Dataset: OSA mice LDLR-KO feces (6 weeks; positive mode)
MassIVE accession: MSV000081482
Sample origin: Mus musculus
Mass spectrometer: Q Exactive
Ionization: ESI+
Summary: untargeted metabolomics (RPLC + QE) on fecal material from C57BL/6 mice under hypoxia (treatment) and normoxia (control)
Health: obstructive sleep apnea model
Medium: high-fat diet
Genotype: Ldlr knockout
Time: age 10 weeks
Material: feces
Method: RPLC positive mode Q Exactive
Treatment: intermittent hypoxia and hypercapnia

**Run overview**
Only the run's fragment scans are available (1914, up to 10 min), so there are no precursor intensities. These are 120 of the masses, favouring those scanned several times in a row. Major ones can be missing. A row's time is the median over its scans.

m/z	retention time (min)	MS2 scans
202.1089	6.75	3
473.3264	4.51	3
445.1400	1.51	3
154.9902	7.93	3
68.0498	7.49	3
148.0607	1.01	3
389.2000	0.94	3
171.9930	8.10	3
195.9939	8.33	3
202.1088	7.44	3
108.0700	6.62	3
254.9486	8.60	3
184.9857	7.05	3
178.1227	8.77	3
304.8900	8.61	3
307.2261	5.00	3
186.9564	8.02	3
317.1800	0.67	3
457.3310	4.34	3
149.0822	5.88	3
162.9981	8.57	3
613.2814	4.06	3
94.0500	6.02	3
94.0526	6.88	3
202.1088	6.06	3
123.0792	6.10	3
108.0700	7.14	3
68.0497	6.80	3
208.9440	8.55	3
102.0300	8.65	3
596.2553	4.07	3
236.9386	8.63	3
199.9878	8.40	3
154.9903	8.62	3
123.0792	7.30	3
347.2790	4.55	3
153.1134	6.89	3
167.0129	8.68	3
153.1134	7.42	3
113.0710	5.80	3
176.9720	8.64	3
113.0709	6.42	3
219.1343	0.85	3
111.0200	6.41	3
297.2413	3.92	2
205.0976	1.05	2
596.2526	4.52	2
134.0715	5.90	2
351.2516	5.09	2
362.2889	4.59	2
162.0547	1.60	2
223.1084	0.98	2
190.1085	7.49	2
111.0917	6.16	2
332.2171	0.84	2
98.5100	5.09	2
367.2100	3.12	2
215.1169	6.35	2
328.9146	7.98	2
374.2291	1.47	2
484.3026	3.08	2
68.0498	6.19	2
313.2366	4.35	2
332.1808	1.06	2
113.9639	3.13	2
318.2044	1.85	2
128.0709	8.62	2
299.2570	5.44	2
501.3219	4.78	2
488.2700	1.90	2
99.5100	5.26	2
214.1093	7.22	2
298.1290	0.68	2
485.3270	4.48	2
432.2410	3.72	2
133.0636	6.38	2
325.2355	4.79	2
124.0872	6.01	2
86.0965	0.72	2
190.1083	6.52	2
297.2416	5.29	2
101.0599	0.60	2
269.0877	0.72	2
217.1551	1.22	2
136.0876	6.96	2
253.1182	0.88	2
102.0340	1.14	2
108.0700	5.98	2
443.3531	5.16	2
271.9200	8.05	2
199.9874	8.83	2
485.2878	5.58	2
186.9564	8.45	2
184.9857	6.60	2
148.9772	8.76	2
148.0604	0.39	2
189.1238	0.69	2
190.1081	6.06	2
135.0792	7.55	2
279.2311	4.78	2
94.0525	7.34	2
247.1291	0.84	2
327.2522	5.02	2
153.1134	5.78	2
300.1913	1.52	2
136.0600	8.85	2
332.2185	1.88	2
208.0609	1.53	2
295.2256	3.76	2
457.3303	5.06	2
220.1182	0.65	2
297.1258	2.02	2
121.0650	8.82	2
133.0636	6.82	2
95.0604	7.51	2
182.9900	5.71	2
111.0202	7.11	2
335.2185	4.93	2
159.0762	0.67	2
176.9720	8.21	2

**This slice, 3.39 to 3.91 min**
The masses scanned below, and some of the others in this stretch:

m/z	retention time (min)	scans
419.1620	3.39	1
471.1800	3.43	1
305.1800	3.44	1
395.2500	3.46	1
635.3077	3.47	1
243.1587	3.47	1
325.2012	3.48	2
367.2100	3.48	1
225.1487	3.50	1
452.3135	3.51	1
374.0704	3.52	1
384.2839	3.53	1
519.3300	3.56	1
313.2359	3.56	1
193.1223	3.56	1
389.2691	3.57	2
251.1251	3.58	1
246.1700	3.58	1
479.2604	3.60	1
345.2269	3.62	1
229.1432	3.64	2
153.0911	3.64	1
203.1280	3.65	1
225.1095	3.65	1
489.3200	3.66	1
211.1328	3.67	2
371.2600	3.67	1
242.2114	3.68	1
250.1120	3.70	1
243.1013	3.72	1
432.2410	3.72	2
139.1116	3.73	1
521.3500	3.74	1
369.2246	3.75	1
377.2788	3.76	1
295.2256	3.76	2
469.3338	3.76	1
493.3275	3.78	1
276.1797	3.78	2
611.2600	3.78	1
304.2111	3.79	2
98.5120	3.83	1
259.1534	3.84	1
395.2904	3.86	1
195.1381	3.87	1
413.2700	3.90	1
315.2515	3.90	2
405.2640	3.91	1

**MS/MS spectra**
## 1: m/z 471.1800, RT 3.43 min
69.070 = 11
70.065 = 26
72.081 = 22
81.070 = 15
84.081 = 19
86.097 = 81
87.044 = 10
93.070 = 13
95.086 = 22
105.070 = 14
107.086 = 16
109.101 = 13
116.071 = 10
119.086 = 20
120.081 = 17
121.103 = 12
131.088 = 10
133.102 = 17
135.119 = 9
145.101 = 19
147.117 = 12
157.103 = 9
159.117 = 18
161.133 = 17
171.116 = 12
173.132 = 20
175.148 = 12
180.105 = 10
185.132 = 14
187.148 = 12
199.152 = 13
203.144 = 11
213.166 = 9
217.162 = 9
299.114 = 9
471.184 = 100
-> Fragments with one fitting formula: 161.133 C12H17+, 159.117 C12H15+, 147.117 C11H15+, 145.101 C11H13+, 133.102 C10H13+, 120.081 C8H10N+, 119.086 C9H11+, 116.071 C5H10NO2+, 109.101 C8H13+, 107.086 C8H11+, 105.070 C8H9+, 95.086 C7H11+, 93.070 C7H9+, 87.044 C4H7O2+, 86.097 C5H12N+, 84.081 C5H10N+, 81.070 C6H9+, 72.081 C4H10N+, 70.065 C4H8N+, 69.070 C5H9+. Often a marker: 120.081 (phenylalanine immonium), 86.097 (leucine or isoleucine immonium), 84.081 (lysine or pipecolate immonium); isomers are possible.

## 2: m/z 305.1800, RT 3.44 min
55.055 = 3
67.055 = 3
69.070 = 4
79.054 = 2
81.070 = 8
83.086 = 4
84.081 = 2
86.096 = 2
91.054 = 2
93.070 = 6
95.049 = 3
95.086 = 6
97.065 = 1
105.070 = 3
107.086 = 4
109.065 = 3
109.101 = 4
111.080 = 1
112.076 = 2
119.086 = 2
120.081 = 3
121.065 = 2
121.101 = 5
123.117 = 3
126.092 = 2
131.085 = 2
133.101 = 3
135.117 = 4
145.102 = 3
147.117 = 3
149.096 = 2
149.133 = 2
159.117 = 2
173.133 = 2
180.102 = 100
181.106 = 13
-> Fragments with one fitting formula: 95.086 C7H11+, 93.070 C7H9+, 81.070 C6H9+.

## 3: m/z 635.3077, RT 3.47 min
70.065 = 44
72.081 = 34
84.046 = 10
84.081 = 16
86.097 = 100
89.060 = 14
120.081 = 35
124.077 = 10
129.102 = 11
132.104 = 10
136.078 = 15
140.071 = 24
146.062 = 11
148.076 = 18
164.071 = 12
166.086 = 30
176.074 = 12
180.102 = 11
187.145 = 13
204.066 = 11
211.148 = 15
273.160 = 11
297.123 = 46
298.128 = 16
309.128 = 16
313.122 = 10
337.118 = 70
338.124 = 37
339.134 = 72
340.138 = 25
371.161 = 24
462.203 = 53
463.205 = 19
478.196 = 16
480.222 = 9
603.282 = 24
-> Likely formula C34H42N4O8 ([M+H]+, ion C34H43N4O8+). Confidence 0.90.
Peaks: 70.065 C4H8N+; 72.081 C4H10N+; 84.046 C4H6NO+; 84.081 C5H10N+; 86.097 C5H12N+; 120.081 C8H10N+; 129.102 C6H13N2O+; 140.071 C7H10NO2+; 148.076 C9H10NO+; 164.071 C9H10NO2+; 166.086 C9H12NO2+; 180.102 C10H14NO2+; 187.145 C9H19N2O2+; 204.066 C11H10NO3+; 211.148 C16H19+; 273.160 C16H21N2O2+; 297.123 C17H17N2O3+; 313.122 C22H17O2+; 337.118 C19H17N2O4+; 338.124 C16H20NO7+; 339.134 C19H19N2O4+; 371.161 C20H23N2O5+; 478.196 C26H28N3O6+; 603.282 C33H39N4O7+ (CH4O lost)
Possible structures for C34H42N4O8 [M+H]+ (probability): CCC1=C(C)C(Cc2[nH]c(C3c4[nH]c(CC5NC(=O)C(C)=C5CCO)c(C)c4C(=O)C3C(=O)OC)c(CCC(=O)O)c2C)NC1=O (in silico) (0.12); not listed (0.88)

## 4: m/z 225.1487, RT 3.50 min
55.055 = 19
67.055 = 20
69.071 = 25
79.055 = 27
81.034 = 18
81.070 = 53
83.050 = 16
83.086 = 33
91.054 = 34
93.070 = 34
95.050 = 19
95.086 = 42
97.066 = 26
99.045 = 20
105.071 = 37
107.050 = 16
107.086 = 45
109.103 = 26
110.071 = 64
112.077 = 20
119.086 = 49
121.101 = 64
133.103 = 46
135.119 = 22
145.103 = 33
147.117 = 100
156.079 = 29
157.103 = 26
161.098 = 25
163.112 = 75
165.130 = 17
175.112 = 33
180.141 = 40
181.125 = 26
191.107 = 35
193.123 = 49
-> Likely formula C13H20O3 ([M+H]+, ion C13H21O3+). Confidence 0.70.
Peaks: 55.055 C4H7+; 67.055 C5H7+; 69.071 C5H9+; 79.055 C6H7+; 81.034 C5H5O+; 81.070 C6H9+; 83.050 C5H7O+; 83.086 C6H11+; 91.054 C7H7+; 93.070 C7H9+; 95.050 C6H7O+; 95.086 C7H11+; 97.066 C6H9O+; 99.045 C5H7O2+; 105.071 C8H9+; 107.050 C7H7O+; 107.086 C8H11+; 109.103 C8H13+; 119.086 C9H11+; 147.117 C11H15+ (C2H6O3 lost); 163.112 C11H15O+ (C2H6O2 lost); 175.112 C12H15O+; 191.107 C12H15O2+; 193.123 C12H17O2+ (CH4O lost)

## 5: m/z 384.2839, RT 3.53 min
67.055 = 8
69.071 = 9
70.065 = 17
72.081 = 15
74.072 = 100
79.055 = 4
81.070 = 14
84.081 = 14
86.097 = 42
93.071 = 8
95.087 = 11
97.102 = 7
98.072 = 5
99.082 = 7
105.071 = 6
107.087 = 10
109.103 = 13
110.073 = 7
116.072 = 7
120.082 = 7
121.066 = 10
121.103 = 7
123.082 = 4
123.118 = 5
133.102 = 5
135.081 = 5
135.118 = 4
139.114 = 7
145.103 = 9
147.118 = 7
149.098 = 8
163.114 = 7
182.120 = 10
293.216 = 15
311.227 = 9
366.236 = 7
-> Fragments with one fitting formula: 147.118 C11H15+, 135.081 C9H11O+, 133.102 C10H13+, 109.103 C8H13+, 105.071 C8H9+, 99.082 C6H11O+, 97.102 C7H13+, 95.087 C7H11+, 93.071 C7H9+, 86.097 C5H12N+, 84.081 C5H10N+, 81.070 C6H9+, 74.072 C2H8N3+, 72.081 C4H10N+, 70.065 C4H8N+, 69.071 C5H9+, 67.055 C5H7+. Often a marker: 86.097 (leucine or isoleucine immonium), 70.065 (proline immonium); isomers are possible.

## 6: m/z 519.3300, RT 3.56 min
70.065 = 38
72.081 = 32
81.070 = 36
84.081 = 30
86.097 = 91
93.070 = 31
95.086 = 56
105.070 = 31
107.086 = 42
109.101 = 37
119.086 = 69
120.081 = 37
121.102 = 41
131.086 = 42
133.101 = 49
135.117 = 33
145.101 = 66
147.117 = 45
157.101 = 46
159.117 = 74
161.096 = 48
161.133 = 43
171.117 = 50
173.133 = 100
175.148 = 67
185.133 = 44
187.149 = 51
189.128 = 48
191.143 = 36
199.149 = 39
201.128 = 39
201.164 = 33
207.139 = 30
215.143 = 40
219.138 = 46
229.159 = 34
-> Fragments with one fitting formula: 173.133 C13H17+, 161.133 C12H17+, 159.117 C12H15+, 157.101 C12H13+, 147.117 C11H15+, 145.101 C11H13+, 135.117 C10H15+, 133.101 C10H13+, 131.086 C10H11+, 120.081 C8H10N+, 119.086 C9H11+, 109.101 C8H13+, 107.086 C8H11+, 105.070 C8H9+, 95.086 C7H11+, 93.070 C7H9+, 86.097 C5H12N+, 84.081 C5H10N+, 81.070 C6H9+, 72.081 C4H10N+, 70.065 C4H8N+. Often a marker: 120.081 (phenylalanine immonium), 86.097 (leucine or isoleucine immonium), 84.081 (lysine or pipecolate immonium); isomers are possible.

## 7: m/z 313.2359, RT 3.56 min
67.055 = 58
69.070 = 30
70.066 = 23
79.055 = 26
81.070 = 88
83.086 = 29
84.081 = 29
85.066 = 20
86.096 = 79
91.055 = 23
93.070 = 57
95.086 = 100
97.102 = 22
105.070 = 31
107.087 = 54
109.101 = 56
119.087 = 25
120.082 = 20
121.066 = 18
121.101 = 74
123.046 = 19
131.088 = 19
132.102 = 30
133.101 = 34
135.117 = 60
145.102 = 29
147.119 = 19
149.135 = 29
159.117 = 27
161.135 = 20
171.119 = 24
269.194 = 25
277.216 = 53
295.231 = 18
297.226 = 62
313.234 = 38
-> Mass differences fit 2 H2O to 277.216. Fragments with one fitting formula: 135.117 C10H15+, 120.082 C8H10N+, 109.101 C8H13+, 107.087 C8H11+, 105.070 C8H9+, 97.102 C7H13+, 95.086 C7H11+, 93.070 C7H9+, 91.055 C7H7+, 86.096 C5H12N+, 85.066 C5H9O+, 84.081 C5H10N+, 83.086 C6H11+, 81.070 C6H9+, 79.055 C6H7+, 70.066 C4H8N+, 69.070 C5H9+, 67.055 C5H7+. Often a marker: 120.082 (phenylalanine immonium), 91.055 (benzyl or tropylium), 86.096 (leucine or isoleucine immonium); isomers are possible.

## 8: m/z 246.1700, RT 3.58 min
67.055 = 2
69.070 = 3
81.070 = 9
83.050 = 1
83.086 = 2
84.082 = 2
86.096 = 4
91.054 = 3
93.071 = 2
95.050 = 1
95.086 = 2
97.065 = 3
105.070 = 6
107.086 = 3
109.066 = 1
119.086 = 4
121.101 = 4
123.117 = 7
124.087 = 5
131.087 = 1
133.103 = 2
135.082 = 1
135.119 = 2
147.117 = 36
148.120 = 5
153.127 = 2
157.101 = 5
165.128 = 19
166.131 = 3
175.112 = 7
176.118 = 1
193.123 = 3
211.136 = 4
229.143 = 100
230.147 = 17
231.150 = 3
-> Likely the lipid FA 12:2;O2 (C12H20O4, [M+NH4]+). Confidence 0.70.
Peaks: 81.070 C6H9+; 105.070 C8H9+; 119.086 C9H11+; 123.117 C9H15+; 147.117 C11H15+; 157.101 C12H13+; 165.128 C11H17O+; 175.112 C12H15O+; 229.143 C12H21O4+ (NH3 lost)

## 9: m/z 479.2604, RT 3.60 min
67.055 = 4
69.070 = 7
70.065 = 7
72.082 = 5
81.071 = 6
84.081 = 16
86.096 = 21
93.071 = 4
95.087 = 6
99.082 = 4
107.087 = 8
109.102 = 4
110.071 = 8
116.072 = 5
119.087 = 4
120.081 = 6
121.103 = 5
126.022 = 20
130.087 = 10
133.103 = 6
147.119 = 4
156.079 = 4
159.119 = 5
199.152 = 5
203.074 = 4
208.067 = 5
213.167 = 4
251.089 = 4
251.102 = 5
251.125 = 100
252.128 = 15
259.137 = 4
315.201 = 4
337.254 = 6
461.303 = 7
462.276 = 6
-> Elutes with scan 8, and the two masses fit one molecule, C12H20O4, as [M+NH4]+ there and [2M+Na]+ here. Going by this scan only: Fragments with one fitting formula: 120.081 C8H10N+, 107.087 C8H11+, 95.087 C7H11+, 86.096 C5H12N+, 84.081 C5H10N+, 81.071 C6H9+, 70.065 C4H8N+, 69.070 C5H9+. Often a marker: 86.096 (leucine or isoleucine immonium), 84.081 (lysine or pipecolate immonium); isomers are possible.

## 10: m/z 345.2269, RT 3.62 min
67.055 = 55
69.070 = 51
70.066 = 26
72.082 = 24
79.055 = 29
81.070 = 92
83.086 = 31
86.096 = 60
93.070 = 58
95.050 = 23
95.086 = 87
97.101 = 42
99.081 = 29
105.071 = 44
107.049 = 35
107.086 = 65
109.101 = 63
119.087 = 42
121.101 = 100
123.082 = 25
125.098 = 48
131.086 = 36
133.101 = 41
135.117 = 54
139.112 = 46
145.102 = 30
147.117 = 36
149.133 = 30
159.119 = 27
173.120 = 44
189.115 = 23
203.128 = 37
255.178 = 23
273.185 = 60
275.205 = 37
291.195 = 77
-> Mass differences fit 3 H2O to 291.195. Fragments with one fitting formula: 149.133 C11H17+, 147.117 C11H15+, 145.102 C11H13+, 135.117 C10H15+, 133.101 C10H13+, 131.086 C10H11+, 123.082 C8H11O+, 109.101 C8H13+, 107.086 C8H11+, 105.071 C8H9+, 97.101 C7H13+, 95.086 C7H11+, 95.050 C6H7O+, 93.070 C7H9+, 86.096 C5H12N+, 83.086 C6H11+, 81.070 C6H9+, 79.055 C6H7+, 72.082 C4H10N+, 70.066 C4H8N+, 69.070 C5H9+, 67.055 C5H7+. Often a marker: 86.096 (leucine or isoleucine immonium), 70.066 (proline immonium); isomers are possible.

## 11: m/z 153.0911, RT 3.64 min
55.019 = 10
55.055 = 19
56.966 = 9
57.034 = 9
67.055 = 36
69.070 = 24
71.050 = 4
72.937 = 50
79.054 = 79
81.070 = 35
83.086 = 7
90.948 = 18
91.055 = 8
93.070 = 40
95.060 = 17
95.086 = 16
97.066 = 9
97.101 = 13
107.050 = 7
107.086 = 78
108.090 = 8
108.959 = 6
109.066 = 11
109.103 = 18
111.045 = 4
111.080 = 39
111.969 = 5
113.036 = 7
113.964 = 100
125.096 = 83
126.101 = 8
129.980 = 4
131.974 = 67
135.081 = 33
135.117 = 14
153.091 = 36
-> Ion formula C9H13O2+; adduct and structure open. May be an in-source fragment. Confidence 0.99.
Peaks: 55.019 C3H3O+ (C6H10O lost); 55.055 C4H7+ (C5H6O2 lost); 57.034 C3H5O+ (C6H8O lost); 67.055 C5H7+ (C4H6O2 lost); 69.070 C5H9+ (C4H4O2 lost); 71.050 C4H7O+ (C5H6O lost); 79.054 C6H7+ (C3H6O2 lost); 81.070 C6H9+ (C3H4O2 lost); 83.086 C6H11+ (C3H2O2 lost); 91.055 C7H7+ (C2H6O2 lost); 93.070 C7H9+ (C2H4O2 lost); 95.086 C7H11+ (C2H2O2 lost); 97.066 C6H9O+ (C3H4O lost); 97.101 C7H13+ (C2O2 lost); 107.050 C7H7O+ (C2H6O lost); 107.086 C8H11+ (CH2O2 lost); 109.066 C7H9O+ (C2H4O lost); 109.103 C8H13+ (CO2 lost); 111.080 C7H11O+ (C2H2O lost); 125.096 C8H13O+ (CO lost); 135.081 C9H11O+ (H2O lost); 153.091 precursor

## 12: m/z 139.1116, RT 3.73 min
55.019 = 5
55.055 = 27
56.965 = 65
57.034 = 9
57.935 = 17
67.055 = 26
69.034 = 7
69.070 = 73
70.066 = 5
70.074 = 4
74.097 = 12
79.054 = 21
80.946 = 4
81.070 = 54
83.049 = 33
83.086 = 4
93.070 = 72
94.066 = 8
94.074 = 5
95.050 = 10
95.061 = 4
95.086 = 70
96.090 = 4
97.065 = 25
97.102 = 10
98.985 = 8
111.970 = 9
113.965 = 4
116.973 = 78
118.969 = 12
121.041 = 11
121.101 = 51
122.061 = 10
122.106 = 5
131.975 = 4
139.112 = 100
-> Ion formula C9H15O+; adduct and structure open. Confidence 1.00.
Peaks: 55.019 C3H3O+ (C6H12 lost); 55.055 C4H7+ (C5H8O lost); 57.034 C3H5O+ (C6H10 lost); 67.055 C5H7+ (C4H8O lost); 69.034 C4H5O+ (C5H10 lost); 69.070 C5H9+ (C4H6O lost); 79.054 C6H7+ (C3H8O lost); 81.070 C6H9+ (C3H6O lost); 83.049 C5H7O+ (C4H8 lost); 83.086 C6H11+ (C3H4O lost); 93.070 C7H9+ (C2H6O lost); 95.050 C6H7O+ (C3H8 lost); 95.086 C7H11+ (C2H4O lost); 97.065 C6H9O+ (C3H6 lost); 97.102 C7H13+ (C2H2O lost); 139.112 precursor

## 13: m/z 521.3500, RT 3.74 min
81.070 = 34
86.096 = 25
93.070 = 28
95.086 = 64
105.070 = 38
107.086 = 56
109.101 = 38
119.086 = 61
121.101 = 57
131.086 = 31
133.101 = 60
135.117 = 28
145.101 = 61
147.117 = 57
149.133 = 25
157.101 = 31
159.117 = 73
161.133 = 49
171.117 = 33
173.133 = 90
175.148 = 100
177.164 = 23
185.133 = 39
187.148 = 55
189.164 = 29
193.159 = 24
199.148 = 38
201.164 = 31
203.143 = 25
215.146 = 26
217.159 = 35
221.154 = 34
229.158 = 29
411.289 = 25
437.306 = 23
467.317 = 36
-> Mass differences fit 3 H2O to 467.317. Fragments with one fitting formula: 173.133 C13H17+, 171.117 C13H15+, 161.133 C12H17+, 159.117 C12H15+, 157.101 C12H13+, 149.133 C11H17+, 147.117 C11H15+, 145.101 C11H13+, 135.117 C10H15+, 133.101 C10H13+, 131.086 C10H11+, 119.086 C9H11+, 109.101 C8H13+, 107.086 C8H11+, 105.070 C8H9+, 95.086 C7H11+, 93.070 C7H9+, 86.096 C5H12N+, 81.070 C6H9+. Often a marker: 86.096 (leucine or isoleucine immonium); isomers are possible.

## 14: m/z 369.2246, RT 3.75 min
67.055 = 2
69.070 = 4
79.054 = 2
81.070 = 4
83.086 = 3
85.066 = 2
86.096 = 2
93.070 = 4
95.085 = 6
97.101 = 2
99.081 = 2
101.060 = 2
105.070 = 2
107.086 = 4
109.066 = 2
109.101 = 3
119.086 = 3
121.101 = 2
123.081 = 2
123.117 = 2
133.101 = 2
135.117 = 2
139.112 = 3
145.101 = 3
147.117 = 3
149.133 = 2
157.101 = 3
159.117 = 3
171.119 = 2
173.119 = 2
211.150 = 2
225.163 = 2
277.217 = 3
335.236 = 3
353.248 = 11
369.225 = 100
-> Mass differences fit H2S to 335.236. Fragments with one fitting formula: 159.117 C12H15+, 157.101 C12H13+, 149.133 C11H17+, 147.117 C11H15+, 145.101 C11H13+, 135.117 C10H15+, 133.101 C10H13+, 123.117 C9H15+, 119.086 C9H11+, 109.101 C8H13+, 109.066 C7H9O+, 107.086 C8H11+, 105.070 C8H9+, 99.081 C6H11O+, 97.101 C7H13+, 95.085 C7H11+, 93.070 C7H9+, 86.096 C5H12N+, 85.066 C5H9O+, 83.086 C6H11+, 81.070 C6H9+, 79.054 C6H7+, 69.070 C5H9+, 67.055 C5H7+. Often a marker: 86.096 (leucine or isoleucine immonium); isomers are possible.

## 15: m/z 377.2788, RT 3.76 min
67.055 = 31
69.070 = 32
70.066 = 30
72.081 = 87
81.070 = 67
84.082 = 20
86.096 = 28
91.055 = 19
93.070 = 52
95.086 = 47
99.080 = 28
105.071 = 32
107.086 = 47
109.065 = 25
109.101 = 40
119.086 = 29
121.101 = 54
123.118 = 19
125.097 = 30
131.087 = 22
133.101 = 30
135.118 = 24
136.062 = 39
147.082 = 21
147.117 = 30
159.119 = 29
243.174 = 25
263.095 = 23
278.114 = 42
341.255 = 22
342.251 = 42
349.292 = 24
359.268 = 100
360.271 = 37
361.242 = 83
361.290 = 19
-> Mass differences fit H2O to 359.268. Fragments with one fitting formula: 147.117 C11H15+, 133.101 C10H13+, 119.086 C9H11+, 109.101 C8H13+, 107.086 C8H11+, 105.071 C8H9+, 95.086 C7H11+, 93.070 C7H9+, 91.055 C7H7+, 86.096 C5H12N+, 84.082 C5H10N+, 81.070 C6H9+, 72.081 C4H10N+, 70.066 C4H8N+, 69.070 C5H9+, 67.055 C5H7+. Often a marker: 91.055 (benzyl or tropylium), 86.096 (leucine or isoleucine immonium), 84.082 (lysine or pipecolate immonium); isomers are possible.

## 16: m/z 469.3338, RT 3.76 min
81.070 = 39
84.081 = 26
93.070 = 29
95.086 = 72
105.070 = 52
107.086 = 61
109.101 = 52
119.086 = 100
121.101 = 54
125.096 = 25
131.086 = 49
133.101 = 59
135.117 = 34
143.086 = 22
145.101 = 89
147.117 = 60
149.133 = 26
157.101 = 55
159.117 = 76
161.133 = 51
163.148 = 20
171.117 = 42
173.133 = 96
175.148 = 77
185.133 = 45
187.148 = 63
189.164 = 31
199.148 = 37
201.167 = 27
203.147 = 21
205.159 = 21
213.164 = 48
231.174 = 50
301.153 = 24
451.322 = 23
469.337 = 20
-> Mass differences fit H2O to 451.322. Fragments with one fitting formula: 173.133 C13H17+, 163.148 C12H19+, 161.133 C12H17+, 159.117 C12H15+, 157.101 C12H13+, 149.133 C11H17+, 147.117 C11H15+, 145.101 C11H13+, 143.086 C11H11+, 135.117 C10H15+, 133.101 C10H13+, 131.086 C10H11+, 119.086 C9H11+, 109.101 C8H13+, 107.086 C8H11+, 105.070 C8H9+, 95.086 C7H11+, 93.070 C7H9+, 84.081 C5H10N+, 81.070 C6H9+. Often a marker: 84.081 (lysine or pipecolate immonium); isomers are possible.

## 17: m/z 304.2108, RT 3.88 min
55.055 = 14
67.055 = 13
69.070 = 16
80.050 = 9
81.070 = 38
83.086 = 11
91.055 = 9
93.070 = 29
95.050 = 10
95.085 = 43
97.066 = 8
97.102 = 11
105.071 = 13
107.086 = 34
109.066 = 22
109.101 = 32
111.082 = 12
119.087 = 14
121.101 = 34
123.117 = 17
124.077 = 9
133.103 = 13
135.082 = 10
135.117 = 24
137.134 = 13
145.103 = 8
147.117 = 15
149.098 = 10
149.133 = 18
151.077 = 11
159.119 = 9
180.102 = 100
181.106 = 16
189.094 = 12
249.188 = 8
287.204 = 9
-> Fragments with one fitting formula: 149.133 C11H17+, 147.117 C11H15+, 135.117 C10H15+, 123.117 C9H15+, 111.082 C7H11O+, 109.101 C8H13+, 107.086 C8H11+, 105.071 C8H9+, 97.102 C7H13+, 97.066 C6H9O+, 95.085 C7H11+, 95.050 C6H7O+, 93.070 C7H9+, 91.055 C7H7+, 83.086 C6H11+, 81.070 C6H9+, 80.050 C5H6N+, 69.070 C5H9+, 67.055 C5H7+, 55.055 C4H7+. Candidate ion formulas, none certain: C15H30NO5+ 0.32.

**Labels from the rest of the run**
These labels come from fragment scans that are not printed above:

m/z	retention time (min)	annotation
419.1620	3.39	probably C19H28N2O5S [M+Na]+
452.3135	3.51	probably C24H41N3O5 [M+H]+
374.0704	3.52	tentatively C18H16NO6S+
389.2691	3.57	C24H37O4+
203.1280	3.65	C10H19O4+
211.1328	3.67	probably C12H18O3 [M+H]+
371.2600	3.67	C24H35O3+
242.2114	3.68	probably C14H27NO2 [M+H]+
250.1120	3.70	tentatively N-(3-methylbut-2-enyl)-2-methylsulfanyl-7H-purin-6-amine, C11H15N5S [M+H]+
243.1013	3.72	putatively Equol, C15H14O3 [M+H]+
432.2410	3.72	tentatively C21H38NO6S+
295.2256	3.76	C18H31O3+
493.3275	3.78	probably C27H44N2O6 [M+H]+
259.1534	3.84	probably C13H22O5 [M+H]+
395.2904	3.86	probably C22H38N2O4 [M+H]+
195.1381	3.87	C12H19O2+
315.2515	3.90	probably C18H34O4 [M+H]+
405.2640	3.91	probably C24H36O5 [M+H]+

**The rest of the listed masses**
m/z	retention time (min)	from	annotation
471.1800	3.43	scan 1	unlabelled
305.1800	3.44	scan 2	unlabelled
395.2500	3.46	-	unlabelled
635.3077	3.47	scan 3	probably C34H42N4O8 [M+H]+
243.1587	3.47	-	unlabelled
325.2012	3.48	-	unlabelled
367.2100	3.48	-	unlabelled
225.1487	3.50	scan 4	probably C13H20O3 [M+H]+
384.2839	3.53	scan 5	unlabelled
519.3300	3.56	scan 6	unlabelled
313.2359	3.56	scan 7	unlabelled
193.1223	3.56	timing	probably [M+H-2H2O]+ of the molecule that gives 246.1700 (likely FA 12:2;O2)
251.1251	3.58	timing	probably [M+Na]+ of the molecule that gives 246.1700 (likely FA 12:2;O2)
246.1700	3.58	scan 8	likely FA 12:2;O2, C12H20O4 [M+NH4]+
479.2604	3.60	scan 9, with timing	probably [2M+Na]+ of the molecule that gives 246.1700 (likely FA 12:2;O2)
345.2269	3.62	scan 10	unlabelled
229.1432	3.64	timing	probably [M+H]+ of the molecule that gives 246.1700 (likely FA 12:2;O2)
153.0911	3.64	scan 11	C9H13O2+
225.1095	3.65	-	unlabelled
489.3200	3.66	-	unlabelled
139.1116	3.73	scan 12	C9H15O+
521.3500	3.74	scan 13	unlabelled
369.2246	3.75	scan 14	unlabelled
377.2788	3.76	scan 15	unlabelled
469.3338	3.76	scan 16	unlabelled
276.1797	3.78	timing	probably [M+NH4]+ of the molecule that gives 259.1534 (C13H22O5)
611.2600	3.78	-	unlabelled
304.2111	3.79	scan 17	unlabelled
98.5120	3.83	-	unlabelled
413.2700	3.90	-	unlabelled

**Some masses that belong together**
- At 3.58 min, 5 masses probably come from one molecule, likely FA 12:2;O2 (C12H20O4): 246.1700 [M+NH4]+, 229.1432 [M+H]+, 251.1251 [M+Na]+, 193.1223 [M+H-2H2O]+ and 479.2604 [2M+Na]+.
- At 3.84 min, 2 masses probably come from one molecule, C13H22O5: 259.1534 [M+H]+ and 276.1797 [M+NH4]+.